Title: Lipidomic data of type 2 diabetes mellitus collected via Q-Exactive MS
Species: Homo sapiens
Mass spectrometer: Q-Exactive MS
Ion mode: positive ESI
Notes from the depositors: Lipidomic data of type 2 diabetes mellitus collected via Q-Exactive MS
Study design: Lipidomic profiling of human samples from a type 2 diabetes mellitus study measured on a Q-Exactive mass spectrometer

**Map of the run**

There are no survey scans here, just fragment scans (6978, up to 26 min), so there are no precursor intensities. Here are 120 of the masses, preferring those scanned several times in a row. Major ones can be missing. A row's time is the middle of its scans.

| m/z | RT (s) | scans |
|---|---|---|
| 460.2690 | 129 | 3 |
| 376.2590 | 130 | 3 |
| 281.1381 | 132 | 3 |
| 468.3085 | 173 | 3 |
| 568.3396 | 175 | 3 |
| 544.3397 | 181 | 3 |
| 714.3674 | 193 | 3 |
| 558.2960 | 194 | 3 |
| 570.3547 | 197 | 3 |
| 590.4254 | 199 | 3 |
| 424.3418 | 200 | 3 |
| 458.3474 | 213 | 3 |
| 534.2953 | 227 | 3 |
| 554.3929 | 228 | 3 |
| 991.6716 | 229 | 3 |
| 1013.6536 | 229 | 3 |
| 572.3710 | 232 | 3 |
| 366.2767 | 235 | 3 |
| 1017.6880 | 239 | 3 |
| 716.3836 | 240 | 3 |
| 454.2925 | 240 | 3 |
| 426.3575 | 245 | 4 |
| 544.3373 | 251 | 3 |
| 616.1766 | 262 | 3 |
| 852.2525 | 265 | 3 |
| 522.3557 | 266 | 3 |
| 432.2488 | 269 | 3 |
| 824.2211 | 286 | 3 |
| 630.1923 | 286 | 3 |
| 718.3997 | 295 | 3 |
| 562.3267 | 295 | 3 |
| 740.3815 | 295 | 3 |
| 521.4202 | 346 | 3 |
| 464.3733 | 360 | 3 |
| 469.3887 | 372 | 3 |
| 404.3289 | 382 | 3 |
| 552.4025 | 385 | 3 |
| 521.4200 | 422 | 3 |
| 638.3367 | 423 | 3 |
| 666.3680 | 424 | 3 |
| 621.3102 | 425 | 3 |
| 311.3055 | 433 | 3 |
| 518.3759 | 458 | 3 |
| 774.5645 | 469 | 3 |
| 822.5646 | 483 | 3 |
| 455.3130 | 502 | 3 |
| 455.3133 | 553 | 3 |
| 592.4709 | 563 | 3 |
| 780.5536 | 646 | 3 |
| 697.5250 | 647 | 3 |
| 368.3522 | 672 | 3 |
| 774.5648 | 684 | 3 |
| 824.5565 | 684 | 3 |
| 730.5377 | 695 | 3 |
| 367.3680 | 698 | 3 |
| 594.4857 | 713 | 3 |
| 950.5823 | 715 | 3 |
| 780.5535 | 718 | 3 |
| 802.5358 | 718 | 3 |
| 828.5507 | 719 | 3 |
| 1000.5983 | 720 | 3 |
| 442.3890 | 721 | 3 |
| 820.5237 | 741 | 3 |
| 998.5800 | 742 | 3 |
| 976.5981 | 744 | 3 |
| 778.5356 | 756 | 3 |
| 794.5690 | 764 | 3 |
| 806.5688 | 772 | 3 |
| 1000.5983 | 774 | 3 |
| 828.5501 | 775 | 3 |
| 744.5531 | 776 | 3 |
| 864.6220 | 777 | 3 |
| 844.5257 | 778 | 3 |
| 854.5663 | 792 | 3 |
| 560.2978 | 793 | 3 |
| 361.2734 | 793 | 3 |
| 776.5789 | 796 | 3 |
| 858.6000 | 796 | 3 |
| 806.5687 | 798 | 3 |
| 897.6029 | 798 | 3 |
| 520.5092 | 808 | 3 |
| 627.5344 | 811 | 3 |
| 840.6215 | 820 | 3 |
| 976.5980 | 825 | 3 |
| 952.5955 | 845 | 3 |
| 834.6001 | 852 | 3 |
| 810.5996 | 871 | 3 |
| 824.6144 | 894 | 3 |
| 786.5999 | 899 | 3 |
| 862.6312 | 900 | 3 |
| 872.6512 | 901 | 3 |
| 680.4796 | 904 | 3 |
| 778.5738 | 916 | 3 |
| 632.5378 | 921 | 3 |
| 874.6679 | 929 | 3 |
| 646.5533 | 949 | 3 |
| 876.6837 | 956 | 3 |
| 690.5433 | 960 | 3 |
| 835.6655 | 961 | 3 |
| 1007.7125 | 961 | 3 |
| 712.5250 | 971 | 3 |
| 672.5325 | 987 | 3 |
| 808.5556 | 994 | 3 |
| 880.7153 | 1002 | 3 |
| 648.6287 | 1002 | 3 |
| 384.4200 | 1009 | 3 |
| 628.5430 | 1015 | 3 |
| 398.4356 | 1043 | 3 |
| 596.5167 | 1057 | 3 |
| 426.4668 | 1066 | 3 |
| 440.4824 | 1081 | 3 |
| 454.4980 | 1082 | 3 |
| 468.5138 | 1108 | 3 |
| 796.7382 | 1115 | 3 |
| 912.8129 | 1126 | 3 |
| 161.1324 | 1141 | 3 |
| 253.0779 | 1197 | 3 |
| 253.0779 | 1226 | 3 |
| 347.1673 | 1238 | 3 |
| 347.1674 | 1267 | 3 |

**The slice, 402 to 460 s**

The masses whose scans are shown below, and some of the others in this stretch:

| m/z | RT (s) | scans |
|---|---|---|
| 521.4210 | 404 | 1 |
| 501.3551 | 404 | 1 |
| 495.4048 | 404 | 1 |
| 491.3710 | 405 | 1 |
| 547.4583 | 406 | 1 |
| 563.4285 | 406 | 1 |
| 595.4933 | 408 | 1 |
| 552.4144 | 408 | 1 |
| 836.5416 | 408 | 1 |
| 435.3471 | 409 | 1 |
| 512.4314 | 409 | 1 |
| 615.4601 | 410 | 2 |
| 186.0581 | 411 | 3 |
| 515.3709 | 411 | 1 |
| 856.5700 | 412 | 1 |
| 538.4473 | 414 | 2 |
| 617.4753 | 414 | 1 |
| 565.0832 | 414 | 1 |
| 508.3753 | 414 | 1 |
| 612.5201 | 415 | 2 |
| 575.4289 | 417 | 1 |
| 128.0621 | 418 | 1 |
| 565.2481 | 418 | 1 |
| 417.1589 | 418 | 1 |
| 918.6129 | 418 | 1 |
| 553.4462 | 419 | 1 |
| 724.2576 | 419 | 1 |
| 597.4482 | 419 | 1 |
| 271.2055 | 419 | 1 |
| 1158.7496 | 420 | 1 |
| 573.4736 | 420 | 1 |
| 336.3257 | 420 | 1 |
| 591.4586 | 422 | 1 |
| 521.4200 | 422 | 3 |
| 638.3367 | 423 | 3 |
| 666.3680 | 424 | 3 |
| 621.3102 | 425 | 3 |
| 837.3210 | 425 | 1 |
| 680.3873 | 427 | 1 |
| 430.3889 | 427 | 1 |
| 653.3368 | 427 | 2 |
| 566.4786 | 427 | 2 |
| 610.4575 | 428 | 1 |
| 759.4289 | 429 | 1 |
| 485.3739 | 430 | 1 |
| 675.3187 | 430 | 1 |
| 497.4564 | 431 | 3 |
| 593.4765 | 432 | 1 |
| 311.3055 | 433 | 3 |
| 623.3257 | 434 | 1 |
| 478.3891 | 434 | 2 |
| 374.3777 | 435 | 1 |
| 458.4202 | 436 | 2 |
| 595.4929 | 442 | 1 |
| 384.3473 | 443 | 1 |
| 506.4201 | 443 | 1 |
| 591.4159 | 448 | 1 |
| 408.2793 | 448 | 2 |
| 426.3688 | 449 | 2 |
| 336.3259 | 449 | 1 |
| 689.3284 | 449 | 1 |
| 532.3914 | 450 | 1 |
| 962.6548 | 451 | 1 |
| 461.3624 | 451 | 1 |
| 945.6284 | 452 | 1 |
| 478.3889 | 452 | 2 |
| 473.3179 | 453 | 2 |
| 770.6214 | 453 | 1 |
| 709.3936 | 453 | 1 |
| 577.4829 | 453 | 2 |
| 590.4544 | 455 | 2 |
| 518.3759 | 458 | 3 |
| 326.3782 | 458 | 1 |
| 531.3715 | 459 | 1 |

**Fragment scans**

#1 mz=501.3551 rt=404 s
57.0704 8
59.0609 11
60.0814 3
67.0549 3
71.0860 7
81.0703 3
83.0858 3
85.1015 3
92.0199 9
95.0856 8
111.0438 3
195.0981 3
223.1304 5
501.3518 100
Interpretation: Small ions: 95.0856 C7H11+, 85.1015 C6H13+, 83.0858 C6H11+, 81.0703 C6H9+, 71.0860 C5H11+, 67.0549 C5H7+, 60.0814 C3H10N+, 59.0609 C2H7N2+, 57.0704 C4H9+.

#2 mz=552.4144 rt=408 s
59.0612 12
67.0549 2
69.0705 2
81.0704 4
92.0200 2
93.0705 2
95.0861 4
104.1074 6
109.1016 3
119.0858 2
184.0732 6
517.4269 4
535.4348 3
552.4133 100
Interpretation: Small ions: 119.0858 C9H11+, 109.1016 C8H13+, 104.1074 C5H14NO+, 95.0861 C7H11+, 93.0705 C7H9+, 81.0704 C6H9+, 69.0705 C5H9+, 67.0549 C5H7+.

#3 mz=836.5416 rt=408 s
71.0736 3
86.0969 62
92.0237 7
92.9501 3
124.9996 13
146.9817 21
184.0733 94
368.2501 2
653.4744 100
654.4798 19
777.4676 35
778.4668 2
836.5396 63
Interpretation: Tentative composition C44H80NNaO10P+. Estimated probability 0.82.
Peaks:
  836.5396: C44H80NNaO10P+ (precursor)
  146.9817: C2H5NaO4P+
  86.0969: C5H12N+

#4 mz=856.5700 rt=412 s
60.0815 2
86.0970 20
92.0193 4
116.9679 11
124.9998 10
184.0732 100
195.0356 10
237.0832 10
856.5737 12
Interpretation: Tentative composition C46H83NO11P+. A better scan would help confirm this. Estimated probability 0.76.
Peaks:
  856.5737: C46H83NO11P+ (precursor)
  184.0732: C5H15NO4P+
  124.9998: C2H6O4P+
  86.0970: C5H12N+
Possible structures for C46H82NO11P [M+H]+ (probability):
  0.07 CCCCCCCCC=CCCCCCCCC(=O)OCC(COP(=O)([O-])OCC[N+](C)(C)C)OC(=O)CCCC=CCC1C2CC(OO2)C1C=CC(O)CCCCC
  0.03 CCC=CCC(O)C=CC1C2CC(OO2)C1CC=CCCCC(=O)OC(COC(=O)CCCCCCCCCCCCCCCCC)COP(=O)([O-])OCC[N+](C)(C)C
  0.90 not listed

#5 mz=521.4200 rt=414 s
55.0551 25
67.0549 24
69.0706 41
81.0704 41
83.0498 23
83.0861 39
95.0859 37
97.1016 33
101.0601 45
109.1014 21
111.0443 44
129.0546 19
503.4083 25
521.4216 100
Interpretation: Small ions: 129.0546 C6H9O3+, 111.0443 C6H7O2+, 109.1014 C8H13+, 101.0601 C5H9O2+, 97.1016 C7H13+, 95.0859 C7H11+, 83.0861 C6H11+, 83.0498 C5H7O+, 81.0704 C6H9+, 69.0706 C5H9+, 67.0549 C5H7+.

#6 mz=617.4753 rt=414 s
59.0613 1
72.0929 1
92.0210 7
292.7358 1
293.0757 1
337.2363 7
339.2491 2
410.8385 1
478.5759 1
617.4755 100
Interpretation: Tentative composition C36H66NaO6+. A better scan would help confirm this.

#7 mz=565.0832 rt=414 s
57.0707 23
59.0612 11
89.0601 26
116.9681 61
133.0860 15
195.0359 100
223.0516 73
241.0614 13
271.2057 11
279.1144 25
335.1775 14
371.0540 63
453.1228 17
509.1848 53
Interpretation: Small ions: 133.0860 C6H13O3+, 89.0601 C4H9O2+.

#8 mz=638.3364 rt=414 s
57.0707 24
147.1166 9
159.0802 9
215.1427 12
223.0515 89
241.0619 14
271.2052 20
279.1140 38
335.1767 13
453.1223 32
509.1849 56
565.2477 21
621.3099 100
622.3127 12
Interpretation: Ion formula C33H54NO7P2+; adduct and structure open.

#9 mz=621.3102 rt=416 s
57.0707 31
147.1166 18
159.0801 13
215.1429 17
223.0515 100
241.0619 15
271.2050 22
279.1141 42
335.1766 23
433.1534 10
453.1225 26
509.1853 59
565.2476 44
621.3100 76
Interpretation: Likely formula C33H50O7P2 ([M+H]+, ion C33H51O7P2+).

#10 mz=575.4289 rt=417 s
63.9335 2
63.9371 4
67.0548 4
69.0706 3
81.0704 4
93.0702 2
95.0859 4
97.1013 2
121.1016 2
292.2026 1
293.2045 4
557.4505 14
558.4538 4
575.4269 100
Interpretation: Small ions: 121.1016 C9H13+, 97.1013 C7H13+, 95.0859 C7H11+, 93.0702 C7H9+, 81.0704 C6H9+, 69.0706 C5H9+, 67.0548 C5H7+.

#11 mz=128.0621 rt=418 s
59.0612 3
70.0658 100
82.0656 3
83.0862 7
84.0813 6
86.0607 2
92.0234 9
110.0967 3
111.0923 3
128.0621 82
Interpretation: Not annotated.

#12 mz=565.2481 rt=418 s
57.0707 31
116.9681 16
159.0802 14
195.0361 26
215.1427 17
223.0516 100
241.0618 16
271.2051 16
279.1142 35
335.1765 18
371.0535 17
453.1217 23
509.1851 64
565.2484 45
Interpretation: Tentative composition C29H43O7P2+.

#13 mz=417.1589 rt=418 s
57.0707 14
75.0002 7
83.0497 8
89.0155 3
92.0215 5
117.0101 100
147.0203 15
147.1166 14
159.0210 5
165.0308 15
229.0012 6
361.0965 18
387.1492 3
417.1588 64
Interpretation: Tentatively CC(C)(C)c1ccc(OP2OCC3(COP(O)OC3)CO2)c(C(C)(C)C)c1 or a related isomer (C19H30O6P2, [M+H]+). Estimated probability 0.51.
Peaks:
  417.1588: C19H31O6P2+ (precursor)
  361.0965: C15H23O6P2+
  159.0210: C6H8O3P+
  147.1166: C11H15+
  147.0203: C5H8O3P+
  83.0497: C5H7O+
  57.0707: C4H9+
Possible structures for C19H30O6P2 [M+H]+ (probability):
  0.42 CC(C)(C)c1ccc(OP2OCC3(COP(O)OC3)CO2)c(C(C)(C)C)c1
  0.03 CCCCOP1OCC2(CO1)COP(Oc1ccc(C(C)(C)C)cc1)OC2 (in silico)
  0.55 not listed

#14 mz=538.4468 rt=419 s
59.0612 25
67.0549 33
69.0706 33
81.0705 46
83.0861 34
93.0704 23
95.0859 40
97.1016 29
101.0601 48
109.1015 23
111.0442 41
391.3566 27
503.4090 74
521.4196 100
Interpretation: Tentative composition C32H60NO5+. A better scan would help confirm this. Estimated probability 0.71.
Peaks:
  111.0442: C6H7O2+
  109.1015: C8H13+
  101.0601: C5H9O2+
  97.1016: C7H13+
  95.0859: C7H11+
  93.0704: C7H9+
  83.0861: C6H11+
  81.0705: C6H9+
  69.0706: C5H9+
  67.0549: C5H7+

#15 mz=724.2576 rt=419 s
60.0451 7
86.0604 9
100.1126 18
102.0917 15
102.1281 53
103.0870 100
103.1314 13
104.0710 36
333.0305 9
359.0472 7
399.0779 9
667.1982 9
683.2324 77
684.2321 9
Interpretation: Small ions: 104.0710 C4H10NO2+, 103.0870 C4H11N2O+, 102.1281 C6H16N+, 102.0917 C5H12NO+, 100.1126 C6H14N+, 86.0604 C4H8NO+, 60.0451 C2H6NO+.

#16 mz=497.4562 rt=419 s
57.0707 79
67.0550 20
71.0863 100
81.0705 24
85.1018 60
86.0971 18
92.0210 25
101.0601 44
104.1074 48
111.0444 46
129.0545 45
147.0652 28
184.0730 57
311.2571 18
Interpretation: Small ions: 111.0444 C6H7O2+, 104.1074 C5H14NO+, 101.0601 C5H9O2+, 86.0971 C5H12N+, 85.1018 C6H13+, 81.0705 C6H9+, 71.0863 C5H11+, 67.0550 C5H7+.

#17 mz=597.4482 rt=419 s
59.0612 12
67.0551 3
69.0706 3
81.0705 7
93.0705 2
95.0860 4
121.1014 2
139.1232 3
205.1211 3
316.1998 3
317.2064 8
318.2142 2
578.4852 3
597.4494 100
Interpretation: Tentative composition C36H62NaO5+. Another ion of the same compound would help confirm this.

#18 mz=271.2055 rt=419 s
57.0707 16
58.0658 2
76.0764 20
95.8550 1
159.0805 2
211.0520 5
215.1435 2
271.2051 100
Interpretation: Losses from the precursor: C4H8 to 215.1435. Small ions: 159.0805 C11H11O+, 58.0658 C3H8N+.

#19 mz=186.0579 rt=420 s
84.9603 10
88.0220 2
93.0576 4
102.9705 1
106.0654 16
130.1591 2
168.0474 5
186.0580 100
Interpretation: Tentative composition C8H12NO2S+. Estimated probability 0.62.
Peaks:
  186.0580: C8H12NO2S+ (precursor)
  168.0474: C8H10NOS+
  106.0654: C7H8N+
  93.0576: C6H7N+•
  88.0220: C3H6NS+

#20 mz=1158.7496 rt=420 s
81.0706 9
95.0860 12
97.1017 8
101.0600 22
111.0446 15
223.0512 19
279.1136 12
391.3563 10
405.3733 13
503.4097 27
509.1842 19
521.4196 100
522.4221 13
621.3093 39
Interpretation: Small ions: 111.0446 C6H7O2+, 101.0600 C5H9O2+, 97.1017 C7H13+, 95.0860 C7H11+, 81.0706 C6H9+.

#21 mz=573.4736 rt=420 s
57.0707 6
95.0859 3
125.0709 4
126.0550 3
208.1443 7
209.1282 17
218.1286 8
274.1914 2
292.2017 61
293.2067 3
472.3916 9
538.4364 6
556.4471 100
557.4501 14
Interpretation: Likely formula C34H57N3O3 ([M+NH4]+, ion C34H61N4O3+).

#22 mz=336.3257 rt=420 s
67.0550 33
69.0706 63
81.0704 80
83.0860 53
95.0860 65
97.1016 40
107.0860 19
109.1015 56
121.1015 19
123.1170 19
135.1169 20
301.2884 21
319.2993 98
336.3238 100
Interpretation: Losses from the precursor: NH3 to 319.2993. Small ions: 135.1169 C10H15+, 123.1170 C9H15+, 121.1015 C9H13+, 109.1015 C8H13+, 107.0860 C8H11+, 97.1016 C7H13+, 95.0860 C7H11+, 83.0860 C6H11+, 81.0704 C6H9+, 69.0706 C5H9+.

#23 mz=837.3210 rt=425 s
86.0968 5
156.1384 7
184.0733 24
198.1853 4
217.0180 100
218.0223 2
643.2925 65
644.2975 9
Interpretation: Small ions: 156.1384 C9H18NO+, 86.0968 C5H12N+.

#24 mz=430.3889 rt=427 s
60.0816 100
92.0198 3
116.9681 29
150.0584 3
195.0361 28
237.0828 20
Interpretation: Tentative composition C25H52NO4+. Estimated probability 0.51.
Peaks:
  60.0816: C3H10N+

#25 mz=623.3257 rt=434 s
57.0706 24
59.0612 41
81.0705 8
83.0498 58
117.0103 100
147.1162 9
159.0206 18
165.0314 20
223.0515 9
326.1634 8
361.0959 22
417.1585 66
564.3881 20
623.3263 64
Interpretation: Small ions: 83.0498 C5H7O+, 81.0705 C6H9+.

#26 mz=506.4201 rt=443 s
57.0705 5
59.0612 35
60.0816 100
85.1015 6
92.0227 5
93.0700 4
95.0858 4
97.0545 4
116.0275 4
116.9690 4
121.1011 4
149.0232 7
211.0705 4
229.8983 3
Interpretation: Tentative composition C31H56NO4+. The call may need more than this one scan. Estimated probability 0.60.
Peaks:
  149.0232: C8H5O3+
  121.1011: C9H13+
  95.0858: C7H11+
  85.1015: C6H13+
  57.0705: C4H9+

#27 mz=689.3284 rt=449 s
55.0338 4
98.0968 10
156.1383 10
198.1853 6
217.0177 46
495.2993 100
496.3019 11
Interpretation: Small ions: 156.1383 C9H18NO+, 98.0968 C6H12N+.

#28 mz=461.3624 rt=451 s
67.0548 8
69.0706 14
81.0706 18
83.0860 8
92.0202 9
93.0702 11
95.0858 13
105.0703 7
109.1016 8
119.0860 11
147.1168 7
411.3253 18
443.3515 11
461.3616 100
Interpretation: Ion formula C29H49O4+; adduct and structure open. Estimated probability 0.98.
Peaks:
  461.3616: C29H49O4+ (precursor)
  147.1168: C11H15+
  119.0860: C9H11+
  109.1016: C8H13+
  105.0703: C8H9+
  95.0858: C7H11+
  93.0702: C7H9+
  83.0860: C6H11+
  81.0706: C6H9+
  69.0706: C5H9+
  67.0548: C5H7+

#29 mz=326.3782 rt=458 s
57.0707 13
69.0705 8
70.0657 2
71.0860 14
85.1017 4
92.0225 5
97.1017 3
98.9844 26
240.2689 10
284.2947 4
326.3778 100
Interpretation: Ion formula C22H48N+; adduct and structure open. Estimated probability 0.99. Likely class: Organonitrogen compounds.
Peaks:
  326.3778: C22H48N+ (precursor)
  240.2689: C16H34N+
  97.1017: C7H13+
  85.1017: C6H13+
  71.0860: C5H11+
  69.0705: C5H9+
  57.0707: C4H9+

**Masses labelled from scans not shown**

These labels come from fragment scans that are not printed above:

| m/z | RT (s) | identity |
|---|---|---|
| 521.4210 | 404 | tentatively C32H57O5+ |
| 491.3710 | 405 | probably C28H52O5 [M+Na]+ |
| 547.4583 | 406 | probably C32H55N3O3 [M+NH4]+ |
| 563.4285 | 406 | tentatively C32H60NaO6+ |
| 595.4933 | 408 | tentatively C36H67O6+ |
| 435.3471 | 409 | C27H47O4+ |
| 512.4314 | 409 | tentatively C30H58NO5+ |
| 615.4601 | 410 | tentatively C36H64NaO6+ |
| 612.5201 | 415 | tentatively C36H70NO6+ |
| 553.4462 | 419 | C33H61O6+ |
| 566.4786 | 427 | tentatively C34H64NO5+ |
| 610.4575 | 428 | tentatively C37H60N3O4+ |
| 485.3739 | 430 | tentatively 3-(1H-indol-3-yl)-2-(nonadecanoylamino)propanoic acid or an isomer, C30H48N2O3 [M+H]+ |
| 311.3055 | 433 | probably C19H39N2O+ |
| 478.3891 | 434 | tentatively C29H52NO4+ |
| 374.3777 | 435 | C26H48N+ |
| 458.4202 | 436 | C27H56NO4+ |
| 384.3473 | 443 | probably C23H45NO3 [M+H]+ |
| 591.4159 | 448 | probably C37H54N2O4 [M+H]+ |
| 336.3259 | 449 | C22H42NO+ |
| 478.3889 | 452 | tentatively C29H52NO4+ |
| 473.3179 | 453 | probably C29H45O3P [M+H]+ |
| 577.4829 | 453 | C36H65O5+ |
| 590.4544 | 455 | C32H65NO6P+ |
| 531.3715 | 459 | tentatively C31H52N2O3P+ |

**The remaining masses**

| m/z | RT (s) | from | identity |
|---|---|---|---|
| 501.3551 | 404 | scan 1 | no label |
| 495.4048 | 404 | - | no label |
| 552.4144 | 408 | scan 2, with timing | probably [M+Na]+ of the molecule that gives 547.4583 (C32H55N3O3) |
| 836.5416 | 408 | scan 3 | tentatively C44H80NNaO10P+ |
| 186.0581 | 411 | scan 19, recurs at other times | tentatively C8H12NO2S+ (perhaps background, or a peak's tail) |
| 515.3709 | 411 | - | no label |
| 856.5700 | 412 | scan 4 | tentatively C46H83NO11P+ |
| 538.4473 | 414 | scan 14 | tentatively C32H60NO5+ |
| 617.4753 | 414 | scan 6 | tentatively C36H66NaO6+ |
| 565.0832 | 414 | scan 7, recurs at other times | no label (perhaps background, or a peak's tail) |
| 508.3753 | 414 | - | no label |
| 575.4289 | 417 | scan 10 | no label |
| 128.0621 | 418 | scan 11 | no label |
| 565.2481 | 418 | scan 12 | tentatively C29H43O7P2+ |
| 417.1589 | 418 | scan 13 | tentatively CC(C)(C)c1ccc(OP2OCC3(COP(O)OC3)CO2)c(C(C)(C)C)c1 or an isomer, C19H30O6P2 [M+H]+, usually a lab contaminant |
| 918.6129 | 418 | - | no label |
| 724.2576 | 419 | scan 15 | no label |
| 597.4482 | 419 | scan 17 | tentatively C36H62NaO5+ |
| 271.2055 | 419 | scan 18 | no label |
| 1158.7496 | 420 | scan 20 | no label |
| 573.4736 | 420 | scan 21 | probably C34H57N3O3 [M+NH4]+ |
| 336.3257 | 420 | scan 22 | no label |
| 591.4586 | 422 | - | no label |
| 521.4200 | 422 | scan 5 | no label |
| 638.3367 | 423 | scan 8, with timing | probably [M+NH4]+ of the molecule that gives 621.3102 (C33H50O7P2) |
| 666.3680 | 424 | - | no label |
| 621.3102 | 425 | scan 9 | probably C33H50O7P2 [M+H]+ |
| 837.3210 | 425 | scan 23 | no label |
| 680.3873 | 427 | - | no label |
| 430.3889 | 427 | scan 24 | tentatively C25H52NO4+ |
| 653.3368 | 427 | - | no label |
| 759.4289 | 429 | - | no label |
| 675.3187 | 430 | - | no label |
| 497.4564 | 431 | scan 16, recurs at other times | no label (perhaps background, or a peak's tail) |
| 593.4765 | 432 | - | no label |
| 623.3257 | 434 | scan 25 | no label |
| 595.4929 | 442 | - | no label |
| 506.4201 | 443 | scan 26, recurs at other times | tentatively C31H56NO4+ (perhaps background, or a peak's tail) |
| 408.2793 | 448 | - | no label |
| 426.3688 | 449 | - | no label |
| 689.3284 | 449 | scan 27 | no label |
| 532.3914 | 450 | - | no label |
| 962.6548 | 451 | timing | probably [2M+NH4]+ of the molecule that gives 473.3179 (C29H45O3P) |
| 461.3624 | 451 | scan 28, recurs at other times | C29H49O4+ (perhaps background, or a peak's tail) |
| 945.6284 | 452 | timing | probably [2M+H]+ of the molecule that gives 473.3179 (C29H45O3P) |
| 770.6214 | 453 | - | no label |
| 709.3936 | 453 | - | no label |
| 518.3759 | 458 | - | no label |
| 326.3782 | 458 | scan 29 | C22H48N+ |

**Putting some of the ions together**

- At 406 s, 2 masses probably come from one molecule, C32H55N3O3: 547.4583 [M+NH4]+ and 552.4144 [M+Na]+.
- At 425 s, 2 masses probably come from one molecule, C33H50O7P2: 621.3102 [M+H]+ and 638.3367 [M+NH4]+.
- At 453 s, 3 masses probably come from one molecule, C29H45O3P: 473.3179 [M+H]+, 945.6284 [2M+H]+ and 962.6548 [2M+NH4]+.